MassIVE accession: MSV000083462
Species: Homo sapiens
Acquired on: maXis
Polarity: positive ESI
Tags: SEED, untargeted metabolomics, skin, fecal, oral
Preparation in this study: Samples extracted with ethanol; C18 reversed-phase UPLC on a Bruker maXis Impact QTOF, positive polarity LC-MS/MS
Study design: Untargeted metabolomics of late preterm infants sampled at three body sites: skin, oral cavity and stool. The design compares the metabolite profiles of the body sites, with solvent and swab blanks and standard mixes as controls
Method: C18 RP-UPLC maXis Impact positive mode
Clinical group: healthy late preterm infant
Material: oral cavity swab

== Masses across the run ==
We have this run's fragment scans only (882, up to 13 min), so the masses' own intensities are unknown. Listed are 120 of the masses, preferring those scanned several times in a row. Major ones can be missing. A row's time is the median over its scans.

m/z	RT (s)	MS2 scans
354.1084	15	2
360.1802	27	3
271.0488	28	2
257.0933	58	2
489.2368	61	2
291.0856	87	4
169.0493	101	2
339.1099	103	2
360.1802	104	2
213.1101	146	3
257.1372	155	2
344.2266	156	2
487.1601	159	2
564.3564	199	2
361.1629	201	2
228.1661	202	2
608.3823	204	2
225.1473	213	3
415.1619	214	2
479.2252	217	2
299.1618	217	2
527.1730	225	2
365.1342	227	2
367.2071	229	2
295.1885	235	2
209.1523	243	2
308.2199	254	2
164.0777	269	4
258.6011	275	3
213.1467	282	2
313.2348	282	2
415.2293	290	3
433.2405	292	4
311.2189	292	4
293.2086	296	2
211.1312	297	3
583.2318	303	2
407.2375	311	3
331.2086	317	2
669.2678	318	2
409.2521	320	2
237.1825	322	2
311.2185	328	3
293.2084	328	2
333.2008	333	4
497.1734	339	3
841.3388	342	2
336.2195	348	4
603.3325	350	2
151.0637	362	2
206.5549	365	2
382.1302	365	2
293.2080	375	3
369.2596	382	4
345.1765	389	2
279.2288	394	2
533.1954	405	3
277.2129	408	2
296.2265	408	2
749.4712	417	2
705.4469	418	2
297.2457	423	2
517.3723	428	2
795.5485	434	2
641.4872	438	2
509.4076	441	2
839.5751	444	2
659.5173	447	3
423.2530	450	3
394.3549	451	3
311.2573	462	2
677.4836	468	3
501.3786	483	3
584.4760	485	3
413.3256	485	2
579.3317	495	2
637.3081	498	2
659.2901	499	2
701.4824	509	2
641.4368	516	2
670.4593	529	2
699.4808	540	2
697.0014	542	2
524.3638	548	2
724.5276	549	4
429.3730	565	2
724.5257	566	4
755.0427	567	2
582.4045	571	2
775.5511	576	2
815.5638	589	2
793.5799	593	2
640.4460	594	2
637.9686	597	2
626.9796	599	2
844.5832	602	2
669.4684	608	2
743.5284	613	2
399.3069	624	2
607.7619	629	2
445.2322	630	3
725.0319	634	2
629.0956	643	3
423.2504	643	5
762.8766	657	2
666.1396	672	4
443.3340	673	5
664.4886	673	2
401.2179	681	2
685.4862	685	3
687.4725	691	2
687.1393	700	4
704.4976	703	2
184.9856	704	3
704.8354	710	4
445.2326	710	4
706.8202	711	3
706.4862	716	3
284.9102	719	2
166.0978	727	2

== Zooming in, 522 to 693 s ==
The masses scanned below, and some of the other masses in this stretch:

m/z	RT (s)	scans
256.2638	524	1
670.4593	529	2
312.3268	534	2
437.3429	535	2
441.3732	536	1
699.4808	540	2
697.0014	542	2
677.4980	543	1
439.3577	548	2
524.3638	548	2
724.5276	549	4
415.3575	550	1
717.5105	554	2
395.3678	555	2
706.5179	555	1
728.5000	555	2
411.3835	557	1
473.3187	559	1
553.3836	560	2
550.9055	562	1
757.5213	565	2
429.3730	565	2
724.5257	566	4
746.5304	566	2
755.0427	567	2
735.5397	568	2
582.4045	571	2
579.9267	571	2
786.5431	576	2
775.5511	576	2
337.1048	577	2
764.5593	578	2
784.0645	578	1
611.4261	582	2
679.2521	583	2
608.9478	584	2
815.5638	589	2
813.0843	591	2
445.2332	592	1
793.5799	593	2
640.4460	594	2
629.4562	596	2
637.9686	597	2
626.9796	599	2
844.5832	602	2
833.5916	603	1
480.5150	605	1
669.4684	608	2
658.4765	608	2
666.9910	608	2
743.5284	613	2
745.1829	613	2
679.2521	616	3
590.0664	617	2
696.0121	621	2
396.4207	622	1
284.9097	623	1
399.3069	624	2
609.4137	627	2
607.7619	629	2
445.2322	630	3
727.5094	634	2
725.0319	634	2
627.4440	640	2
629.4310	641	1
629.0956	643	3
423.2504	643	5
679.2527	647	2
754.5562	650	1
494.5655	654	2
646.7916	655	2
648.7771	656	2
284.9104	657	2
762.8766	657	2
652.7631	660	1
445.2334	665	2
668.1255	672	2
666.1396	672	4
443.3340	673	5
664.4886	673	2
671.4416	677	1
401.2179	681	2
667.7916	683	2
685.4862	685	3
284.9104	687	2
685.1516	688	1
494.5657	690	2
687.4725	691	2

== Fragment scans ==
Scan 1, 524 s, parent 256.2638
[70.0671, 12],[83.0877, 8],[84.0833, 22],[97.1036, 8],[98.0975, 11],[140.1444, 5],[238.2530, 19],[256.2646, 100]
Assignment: C16H34NO+; most likely C16H33NO as [M+H]+. No structure assigned. (p = 0.97).
Peaks:
- 256.2646 = C16H34NO+ (precursor)
- 238.2530 = C16H32N+ (loss of H2O)
- 140.1444 = C9H18N+
- 98.0975 = C6H12N+
- 70.0671 = C4H8N+

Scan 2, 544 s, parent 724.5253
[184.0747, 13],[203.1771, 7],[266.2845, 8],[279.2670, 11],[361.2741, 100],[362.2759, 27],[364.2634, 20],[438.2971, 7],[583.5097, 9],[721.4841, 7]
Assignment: Ion formula C41H75NO7P+; adduct and structure open. (p = 0.97). Class: Glycerophospholipids. This scan alone may not settle the call.
Peaks:
- 583.5097 = C39H67O3+
- 438.2971 = C21H45NO6P+
- 361.2741 = C23H37O3+
- 279.2670 = C19H35O+
- 266.2845 = C18H36N+
- 203.1771 = C15H23+

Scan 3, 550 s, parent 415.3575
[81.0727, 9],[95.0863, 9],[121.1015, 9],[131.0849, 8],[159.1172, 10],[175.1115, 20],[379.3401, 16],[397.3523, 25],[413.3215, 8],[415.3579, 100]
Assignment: Ion formula C28H47O2+; adduct and structure open. (p = 0.94). Class: Steroids and steroid derivatives.
Candidates for C28H46O2 [M+H]+, with the chance of each:
- CC(C)=C(C)CCC(C)C1C(O)CC2C3CC=C4CC(O)CCC4(C)C3CCC21C: 14%
- CCC(CCCC1CCC2C3C(=O)C=C4CC(O)CCC4(C)C3CCC12C)C(C)C: 8%
- CC(C)C(C)C(O)CC(C)C1CCC2C3=CC=C4CC(O)CCC4(C)C3CCC21C: 7%
- something else: 71%
Peaks:
- 415.3579 = C28H47O2+ (precursor)
- 379.3401 = C28H43+ (loss of 2 H2O)
- 175.1115 = C12H15O+
- 159.1172 = C12H15+
- 131.0849 = C10H11+
- 121.1015 = C9H13+
- 95.0863 = C7H11+

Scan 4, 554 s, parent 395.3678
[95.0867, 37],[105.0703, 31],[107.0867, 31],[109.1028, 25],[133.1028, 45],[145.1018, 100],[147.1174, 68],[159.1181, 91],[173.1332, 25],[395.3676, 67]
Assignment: Ion formula probably C29H47+. (p = 0.88). Class: Steroids and steroid derivatives.
Candidates, with the chance of each:
- Ikshusterol, CCC(CCC(C)C1CCC2C3C(O)C=C4CC(O)CCC4(C)C3CCC12C)C(C)C as [M+H-2H2O]+: 19%
- Stigmast-4-ene-3,6-diol, CCC(CCC(C)C1CCC2C3CC(O)C4=CC(O)CCC4(C)C3CCC12C)C(C)C as [M+H-2H2O]+: 4%
- CCC(CCC(C)C1CCC2C3C=CC4=CC=CCC4(C)C3CCC12C)C(C)C as [M+H]+: 4%
- something else: 73%
Peaks:
- 395.3676 = C29H47+ (precursor)
- 173.1332 = C13H17+
- 159.1181 = C12H15+
- 147.1174 = C11H15+
- 145.1018 = C11H13+
- 133.1028 = C10H13+
- 109.1028 = C8H13+
- 107.0867 = C8H11+
- 105.0703 = C8H9+
- 95.0867 = C7H11+

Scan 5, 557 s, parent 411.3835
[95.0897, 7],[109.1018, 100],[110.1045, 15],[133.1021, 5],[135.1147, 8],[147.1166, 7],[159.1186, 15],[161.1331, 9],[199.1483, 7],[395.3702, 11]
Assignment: C26H51O3+; most likely C26H50O3 as [M+H]+. No structure assigned. This scan alone may not settle the call. (p = 0.87).
Peaks:
- 161.1331 = C12H17+
- 159.1186 = C12H15+
- 147.1166 = C11H15+
- 133.1021 = C10H13+
- 109.1018 = C8H13+

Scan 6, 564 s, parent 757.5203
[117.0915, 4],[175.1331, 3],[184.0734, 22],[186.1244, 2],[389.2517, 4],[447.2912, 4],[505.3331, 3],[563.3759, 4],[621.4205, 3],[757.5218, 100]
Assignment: Ion formula probably C42H75N2NaO6P+. Another ion of the same compound would help confirm this. (p = 0.83).
Peaks:
- 757.5218 = C42H75N2NaO6P+ (precursor)
- 186.1244 = C11H17NNa+
- 175.1331 = C9H19O3+
- 117.0915 = C6H13O2+

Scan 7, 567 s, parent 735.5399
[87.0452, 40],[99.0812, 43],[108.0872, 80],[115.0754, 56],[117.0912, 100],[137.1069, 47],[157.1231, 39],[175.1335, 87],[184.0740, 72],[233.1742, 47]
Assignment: Ion formula probably C42H76N2O6P+. This scan alone may not settle the call. (p = 0.76).
Peaks:
- 175.1335 = C9H19O3+
- 157.1231 = C9H17O2+
- 137.1069 = C8H13N2+
- 117.0912 = C6H13O2+
- 115.0754 = C6H11O2+
- 99.0812 = C6H11O+
- 87.0452 = C4H7O2+

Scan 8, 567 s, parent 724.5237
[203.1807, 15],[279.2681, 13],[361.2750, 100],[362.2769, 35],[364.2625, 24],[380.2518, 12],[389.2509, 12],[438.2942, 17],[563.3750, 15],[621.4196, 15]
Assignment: C41H75NO7P+; most likely C41H74NO7P as [M+H]+. No structure assigned. (p = 0.88). Class: Glycerophospholipids. This scan alone may not settle the call.
Peaks:
- 438.2942 = C21H45NO6P+
- 361.2750 = C23H37O3+
- 279.2681 = C19H35O+
- 203.1807 = C15H23+

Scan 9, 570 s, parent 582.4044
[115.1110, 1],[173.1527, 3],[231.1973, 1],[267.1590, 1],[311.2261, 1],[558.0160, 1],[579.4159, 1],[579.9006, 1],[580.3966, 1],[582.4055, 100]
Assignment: Candidate ion formulas, none certain: C32H56NO8+, score 0.12.

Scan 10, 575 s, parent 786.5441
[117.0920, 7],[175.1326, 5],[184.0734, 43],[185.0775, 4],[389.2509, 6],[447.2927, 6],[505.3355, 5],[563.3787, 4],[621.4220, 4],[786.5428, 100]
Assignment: Ion formula probably C44H78NNaO7P+. Another ion of the same compound would help confirm this. (p = 0.74).
Peaks:
- 786.5428 = C44H78NNaO7P+ (precursor)
- 175.1326 = C9H19O3+
- 117.0920 = C6H13O2+

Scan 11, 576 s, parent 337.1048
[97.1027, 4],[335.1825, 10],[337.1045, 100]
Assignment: Ion formula probably C18H18NaO5+. This scan alone may not settle the call.

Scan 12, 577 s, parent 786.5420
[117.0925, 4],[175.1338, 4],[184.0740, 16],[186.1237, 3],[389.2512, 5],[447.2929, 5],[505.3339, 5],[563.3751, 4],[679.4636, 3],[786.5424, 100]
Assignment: Ion formula probably C44H78NNaO7P+. Another ion of the same compound would help confirm this. (p = 0.80).
Peaks:
- 786.5424 = C44H78NNaO7P+ (precursor)
- 186.1237 = C11H17NNa+
- 175.1338 = C9H19O3+
- 117.0925 = C6H13O2+

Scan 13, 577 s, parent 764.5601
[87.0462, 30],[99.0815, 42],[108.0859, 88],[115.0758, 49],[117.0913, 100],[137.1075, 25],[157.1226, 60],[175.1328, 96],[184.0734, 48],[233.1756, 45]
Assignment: Tentatively the lipid PC O-36:6 (C44H78NO7P, [M+H]+). This scan alone may not settle the call. (p = 0.69).
Peaks:
- 233.1756 = C12H25O4+
- 184.0734 = C5H15NO4P+
- 175.1328 = C9H19O3+
- 157.1226 = C9H17O2+
- 117.0913 = C6H13O2+
- 115.0758 = C6H11O2+
- 99.0815 = C6H11O+

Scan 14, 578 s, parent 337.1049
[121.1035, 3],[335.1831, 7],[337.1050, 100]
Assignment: Ion formula probably C18H18NaO5+. This scan alone may not settle the call.

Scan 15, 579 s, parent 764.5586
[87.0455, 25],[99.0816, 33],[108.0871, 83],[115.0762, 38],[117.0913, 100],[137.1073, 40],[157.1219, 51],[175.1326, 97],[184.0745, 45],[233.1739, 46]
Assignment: Tentatively the lipid PC O-36:6 (C44H78NO7P, [M+H]+). This scan alone may not settle the call. (p = 0.62).
Peaks:
- 233.1739 = C12H25O4+
- 175.1326 = C9H19O3+
- 157.1219 = C9H17O2+
- 117.0913 = C6H13O2+
- 115.0762 = C6H11O2+
- 99.0816 = C6H11O+
- 87.0455 = C4H7O2+

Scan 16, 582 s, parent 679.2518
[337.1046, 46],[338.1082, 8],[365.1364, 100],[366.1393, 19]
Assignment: Candidate ion formulas, none certain: C40H39O10+, score 0.14.

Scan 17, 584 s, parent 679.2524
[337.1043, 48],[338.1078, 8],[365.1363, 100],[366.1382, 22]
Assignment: Candidate ion formulas, none certain: C40H39O10+, score 0.12.

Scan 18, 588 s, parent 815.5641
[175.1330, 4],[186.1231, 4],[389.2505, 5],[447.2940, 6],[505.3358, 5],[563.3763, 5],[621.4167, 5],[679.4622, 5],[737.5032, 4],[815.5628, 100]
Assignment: Ion formula probably C46H81NaO8P+. Another ion of the same compound would help confirm this. (p = 0.60).
Peaks:
- 815.5628 = C46H81NaO8P+ (precursor)
- 737.5032 = C40H75NaO8P+ (loss of C6H6)
- 505.3358 = C28H51NaO4P+
- 175.1330 = C9H19O3+

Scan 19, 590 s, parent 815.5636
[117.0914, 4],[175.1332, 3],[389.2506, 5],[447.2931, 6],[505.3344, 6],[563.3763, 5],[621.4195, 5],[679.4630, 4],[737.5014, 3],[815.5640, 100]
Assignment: Ion formula probably C46H81NaO8P+. Another ion of the same compound would help confirm this. (p = 0.79).
Peaks:
- 815.5640 = C46H81NaO8P+ (precursor)
- 175.1332 = C9H19O3+
- 117.0914 = C6H13O2+

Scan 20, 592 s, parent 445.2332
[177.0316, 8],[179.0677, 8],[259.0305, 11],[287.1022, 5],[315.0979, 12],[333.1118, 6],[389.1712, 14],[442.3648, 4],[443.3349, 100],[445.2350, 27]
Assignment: Ion formula probably C20H39NaO7P+. Some main peaks are unassigned, so the spectrum may be mixed.

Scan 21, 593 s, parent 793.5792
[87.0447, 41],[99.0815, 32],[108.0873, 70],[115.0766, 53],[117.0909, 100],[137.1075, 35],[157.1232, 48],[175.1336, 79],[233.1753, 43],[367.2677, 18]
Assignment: Fragments with one fitting formula: 87.0447 C4H7O2+.

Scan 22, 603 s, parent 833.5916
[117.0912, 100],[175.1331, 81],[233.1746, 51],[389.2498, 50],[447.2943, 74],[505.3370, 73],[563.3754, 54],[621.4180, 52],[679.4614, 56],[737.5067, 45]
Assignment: No confident match or formula.

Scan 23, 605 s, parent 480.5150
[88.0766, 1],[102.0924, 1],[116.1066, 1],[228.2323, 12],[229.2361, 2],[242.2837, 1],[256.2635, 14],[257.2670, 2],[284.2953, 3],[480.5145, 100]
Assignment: C32H66NO+; most likely C32H65NO as [M+H]+. No structure assigned. (p = 0.98). Class: Fatty Acyls.
Peaks:
- 480.5145 = C32H66NO+ (precursor)
- 284.2953 = C18H38NO+
- 256.2635 = C16H34NO+
- 242.2837 = C16H36N+
- 228.2323 = C14H30NO+
- 116.1066 = C6H14NO+
- 102.0924 = C5H12NO+
- 88.0766 = C4H10NO+

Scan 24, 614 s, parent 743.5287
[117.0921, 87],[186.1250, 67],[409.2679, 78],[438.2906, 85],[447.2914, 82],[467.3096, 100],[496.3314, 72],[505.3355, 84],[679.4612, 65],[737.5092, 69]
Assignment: No annotation.

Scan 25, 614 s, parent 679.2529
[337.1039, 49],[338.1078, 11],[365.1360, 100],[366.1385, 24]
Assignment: Candidate ion formulas, none certain: C40H39O10+, score 0.12.

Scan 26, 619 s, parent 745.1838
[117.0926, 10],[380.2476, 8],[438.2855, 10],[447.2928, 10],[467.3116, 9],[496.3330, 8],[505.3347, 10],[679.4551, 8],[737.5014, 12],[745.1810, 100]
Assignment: Fragments with one fitting formula: 117.0926 C6H13O2+.

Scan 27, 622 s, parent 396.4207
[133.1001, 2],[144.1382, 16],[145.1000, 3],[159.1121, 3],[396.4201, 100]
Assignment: Ion formula probably C26H54NO+. (p = 0.65).
Candidates for C26H53NO [M+H]+, with the chance of each:
- N-octadecyloctanamide, CCCCCCCCCCCCCCCCCCNC(=O)CCCCCCC: 24%
- CCCCCCCCCCCCCCCCCCNC(=O)C(CCC)CCC (in silico): 7%
- 2-ethyl-N-octadecylhexanamide, CCCCCCCCCCCCCCCCCCNC(=O)C(CC)CCCC: 3%
- something else: 66%
Peaks:
- 396.4201 = C26H54NO+ (precursor)
- 144.1382 = C8H18NO+

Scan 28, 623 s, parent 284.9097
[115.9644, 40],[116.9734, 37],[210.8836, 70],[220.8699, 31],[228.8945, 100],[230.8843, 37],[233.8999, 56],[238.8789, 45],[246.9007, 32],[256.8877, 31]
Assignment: Likely inorganic or metal-containing ion. (p = 0.80)

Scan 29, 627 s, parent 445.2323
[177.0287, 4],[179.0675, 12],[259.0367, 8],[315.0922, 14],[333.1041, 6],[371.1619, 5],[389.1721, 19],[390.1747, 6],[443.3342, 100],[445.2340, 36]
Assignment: Ion formula probably C20H39NaO7P+. Some main peaks are unassigned, so the spectrum may be mixed.

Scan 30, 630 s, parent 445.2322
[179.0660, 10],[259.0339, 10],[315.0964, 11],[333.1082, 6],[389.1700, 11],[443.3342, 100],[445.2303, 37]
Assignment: Ion formula probably C20H39NaO7P+. Some main peaks are unassigned, so the spectrum may be mixed.

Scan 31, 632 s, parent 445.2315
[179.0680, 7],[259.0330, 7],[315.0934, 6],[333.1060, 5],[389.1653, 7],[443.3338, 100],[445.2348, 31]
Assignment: Ion formula probably C20H39NaO7P+. Some main peaks are unassigned, so the spectrum may be mixed.

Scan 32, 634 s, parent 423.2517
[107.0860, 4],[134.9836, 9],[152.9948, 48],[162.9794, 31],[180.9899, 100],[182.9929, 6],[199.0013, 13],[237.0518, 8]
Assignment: Tentatively dibutyl 2-dibutoxyphosphorylbutanedioate, CCCCOC(=O)CC(C(=O)OCCCC)P(=O)(OCCCC)OCCCC (C20H39O7P, [M+H]+). This scan alone may not settle the call. (p = 0.58).
Candidates for C20H39O7P [M+H]+, with the chance of each:
- dibutyl 2-dibutoxyphosphorylbutanedioate, CCCCOC(=O)CC(C(=O)OCCCC)P(=O)(OCCCC)OCCCC: 58%
- something else: 42%
Peaks:
- 237.0518 = C8H14O6P+
- 180.9899 = C4H6O6P+
- 162.9794 = C4H4O5P+
- 152.9948 = C3H6O5P+
- 134.9836 = C3H4O4P+
- 107.0860 = C8H11+

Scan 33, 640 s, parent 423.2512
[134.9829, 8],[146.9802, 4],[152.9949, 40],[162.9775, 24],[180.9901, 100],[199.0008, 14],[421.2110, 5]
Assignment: Tentatively dibutyl 2-dibutoxyphosphorylbutanedioate, CCCCOC(=O)CC(C(=O)OCCCC)P(=O)(OCCCC)OCCCC (C20H39O7P, [M+H]+). This scan alone may not settle the call. (p = 0.58).
Candidates for C20H39O7P [M+H]+, with the chance of each:
- dibutyl 2-dibutoxyphosphorylbutanedioate, CCCCOC(=O)CC(C(=O)OCCCC)P(=O)(OCCCC)OCCCC: 58%
- something else: 42%
Peaks:
- 180.9901 = C4H6O6P+
- 162.9775 = C4H4O5P+
- 152.9949 = C3H6O5P+
- 134.9829 = C3H4O4P+

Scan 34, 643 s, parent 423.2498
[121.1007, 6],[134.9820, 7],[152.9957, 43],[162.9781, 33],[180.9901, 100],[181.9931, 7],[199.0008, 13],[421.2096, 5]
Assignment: Tentatively dibutyl 2-dibutoxyphosphorylbutanedioate, CCCCOC(=O)CC(C(=O)OCCCC)P(=O)(OCCCC)OCCCC (C20H39O7P, [M+H]+). (p = 0.63). Class: Organic phosphonic acids and derivatives.
Candidates for C20H39O7P [M+H]+, with the chance of each:
- dibutyl 2-dibutoxyphosphorylbutanedioate, CCCCOC(=O)CC(C(=O)OCCCC)P(=O)(OCCCC)OCCCC: 63%
- something else: 37%
Peaks:
- 180.9901 = C4H6O6P+
- 162.9781 = C4H4O5P+
- 152.9957 = C3H6O5P+
- 121.1007 = C9H13+

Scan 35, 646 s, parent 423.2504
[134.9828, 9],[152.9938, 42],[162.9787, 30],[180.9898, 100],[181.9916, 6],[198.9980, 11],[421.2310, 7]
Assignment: Tentatively dibutyl 2-dibutoxyphosphorylbutanedioate, CCCCOC(=O)CC(C(=O)OCCCC)P(=O)(OCCCC)OCCCC (C20H39O7P, [M+H]+). This scan alone may not settle the call. (p = 0.58).
Candidates for C20H39O7P [M+H]+, with the chance of each:
- dibutyl 2-dibutoxyphosphorylbutanedioate, CCCCOC(=O)CC(C(=O)OCCCC)P(=O)(OCCCC)OCCCC: 58%
- something else: 42%
Peaks:
- 198.9980 = C4H8O7P+
- 180.9898 = C4H6O6P+
- 162.9787 = C4H4O5P+
- 152.9938 = C3H6O5P+
- 134.9828 = C3H4O4P+

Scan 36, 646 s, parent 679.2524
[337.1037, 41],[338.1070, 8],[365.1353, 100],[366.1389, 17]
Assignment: Candidate ion formulas, none certain: C40H39O10+, score 0.19.

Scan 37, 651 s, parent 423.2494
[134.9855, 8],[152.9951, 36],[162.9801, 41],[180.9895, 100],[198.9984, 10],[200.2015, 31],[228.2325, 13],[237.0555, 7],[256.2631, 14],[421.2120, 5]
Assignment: Tentatively dibutyl 2-dibutoxyphosphorylbutanedioate, CCCCOC(=O)CC(C(=O)OCCCC)P(=O)(OCCCC)OCCCC (C20H39O7P, [M+H]+). (p = 0.61).
Candidates for C20H39O7P [M+H]+, with the chance of each:
- dibutyl 2-dibutoxyphosphorylbutanedioate, CCCCOC(=O)CC(C(=O)OCCCC)P(=O)(OCCCC)OCCCC: 61%
- something else: 39%
Peaks:
- 198.9984 = C4H8O7P+
- 180.9895 = C4H6O6P+
- 162.9801 = C4H4O5P+
- 152.9951 = C3H6O5P+
- 134.9855 = C3H4O4P+

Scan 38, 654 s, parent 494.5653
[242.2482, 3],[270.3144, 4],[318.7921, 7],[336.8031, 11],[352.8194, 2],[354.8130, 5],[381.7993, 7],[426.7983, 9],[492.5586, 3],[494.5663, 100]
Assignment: Likely inorganic or metal-containing ion. (p = 0.80)

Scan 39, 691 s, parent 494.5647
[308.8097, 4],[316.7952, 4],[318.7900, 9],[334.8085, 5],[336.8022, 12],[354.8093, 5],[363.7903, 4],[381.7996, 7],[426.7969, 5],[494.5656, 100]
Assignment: Likely inorganic or metal-containing ion. (p = 0.80)

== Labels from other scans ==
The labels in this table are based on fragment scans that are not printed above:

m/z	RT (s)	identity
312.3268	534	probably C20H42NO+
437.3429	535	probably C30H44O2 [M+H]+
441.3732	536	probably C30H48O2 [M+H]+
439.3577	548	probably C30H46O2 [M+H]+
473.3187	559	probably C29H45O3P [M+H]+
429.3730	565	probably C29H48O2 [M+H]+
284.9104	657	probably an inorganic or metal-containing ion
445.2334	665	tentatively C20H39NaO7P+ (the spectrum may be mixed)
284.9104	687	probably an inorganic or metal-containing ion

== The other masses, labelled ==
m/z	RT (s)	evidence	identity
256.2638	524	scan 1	probably C16H33NO [M+H]+
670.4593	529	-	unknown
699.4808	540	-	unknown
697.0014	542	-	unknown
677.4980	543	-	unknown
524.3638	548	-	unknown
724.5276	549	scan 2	probably C41H75NO7P+
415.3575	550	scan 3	C28H47O2+
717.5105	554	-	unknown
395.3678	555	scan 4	tentatively C29H47+
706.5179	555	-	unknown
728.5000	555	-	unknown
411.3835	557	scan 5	probably C26H50O3 [M+H]+
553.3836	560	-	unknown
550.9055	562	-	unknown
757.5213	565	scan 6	tentatively C42H75N2NaO6P+
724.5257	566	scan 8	probably C41H74NO7P [M+H]+
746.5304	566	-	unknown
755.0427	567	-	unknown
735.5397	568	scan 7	tentatively C42H76N2O6P+
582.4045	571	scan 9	unknown
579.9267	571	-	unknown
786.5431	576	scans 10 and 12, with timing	probably [M+Na]+ of the molecule that gives 764.5593 (tentatively PC O-36:6)
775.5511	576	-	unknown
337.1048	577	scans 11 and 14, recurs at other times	tentatively C18H18NaO5+ (perhaps background, or a peak's tail)
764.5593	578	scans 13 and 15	tentatively PC O-36:6, C44H78NO7P [M+H]+
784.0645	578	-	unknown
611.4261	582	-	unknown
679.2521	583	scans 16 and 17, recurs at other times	unknown (perhaps background, or a peak's tail)
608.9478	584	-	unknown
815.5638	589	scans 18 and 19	tentatively C46H81NaO8P+
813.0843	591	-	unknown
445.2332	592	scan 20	tentatively C20H39NaO7P+ (the spectrum may be mixed)
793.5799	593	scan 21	unknown
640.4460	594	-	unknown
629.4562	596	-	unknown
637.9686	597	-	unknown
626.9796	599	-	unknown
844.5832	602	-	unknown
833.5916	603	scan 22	unknown
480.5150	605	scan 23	probably C32H65NO [M+H]+
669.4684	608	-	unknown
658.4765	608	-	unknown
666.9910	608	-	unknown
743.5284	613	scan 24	unknown
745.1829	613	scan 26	unknown
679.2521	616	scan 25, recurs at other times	unknown (perhaps background, or a peak's tail)
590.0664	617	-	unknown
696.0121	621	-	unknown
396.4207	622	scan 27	tentatively C26H54NO+
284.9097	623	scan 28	probably an inorganic or metal-containing ion
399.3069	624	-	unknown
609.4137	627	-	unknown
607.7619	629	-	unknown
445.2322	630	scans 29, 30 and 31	tentatively C20H39NaO7P+ (the spectrum may be mixed)
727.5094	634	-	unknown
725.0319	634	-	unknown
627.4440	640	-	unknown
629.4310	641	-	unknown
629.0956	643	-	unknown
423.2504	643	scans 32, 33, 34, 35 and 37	tentatively dibutyl 2-dibutoxyphosphorylbutanedioate, C20H39O7P [M+H]+, usually a lab contaminant
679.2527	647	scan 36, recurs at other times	unknown (perhaps background, or a peak's tail)
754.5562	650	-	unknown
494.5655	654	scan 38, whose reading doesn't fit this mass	unknown
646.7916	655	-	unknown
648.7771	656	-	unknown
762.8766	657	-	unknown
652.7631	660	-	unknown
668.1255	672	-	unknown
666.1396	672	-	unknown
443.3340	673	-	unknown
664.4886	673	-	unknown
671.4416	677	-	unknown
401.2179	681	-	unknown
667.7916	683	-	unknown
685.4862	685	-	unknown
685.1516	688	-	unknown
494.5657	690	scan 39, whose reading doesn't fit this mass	unknown
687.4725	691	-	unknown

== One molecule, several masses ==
- At 578 s, 2 masses probably come from one molecule, tentatively PC O-36:6 (C44H78NO7P): 764.5593 [M+H]+ and 786.5431 [M+Na]+.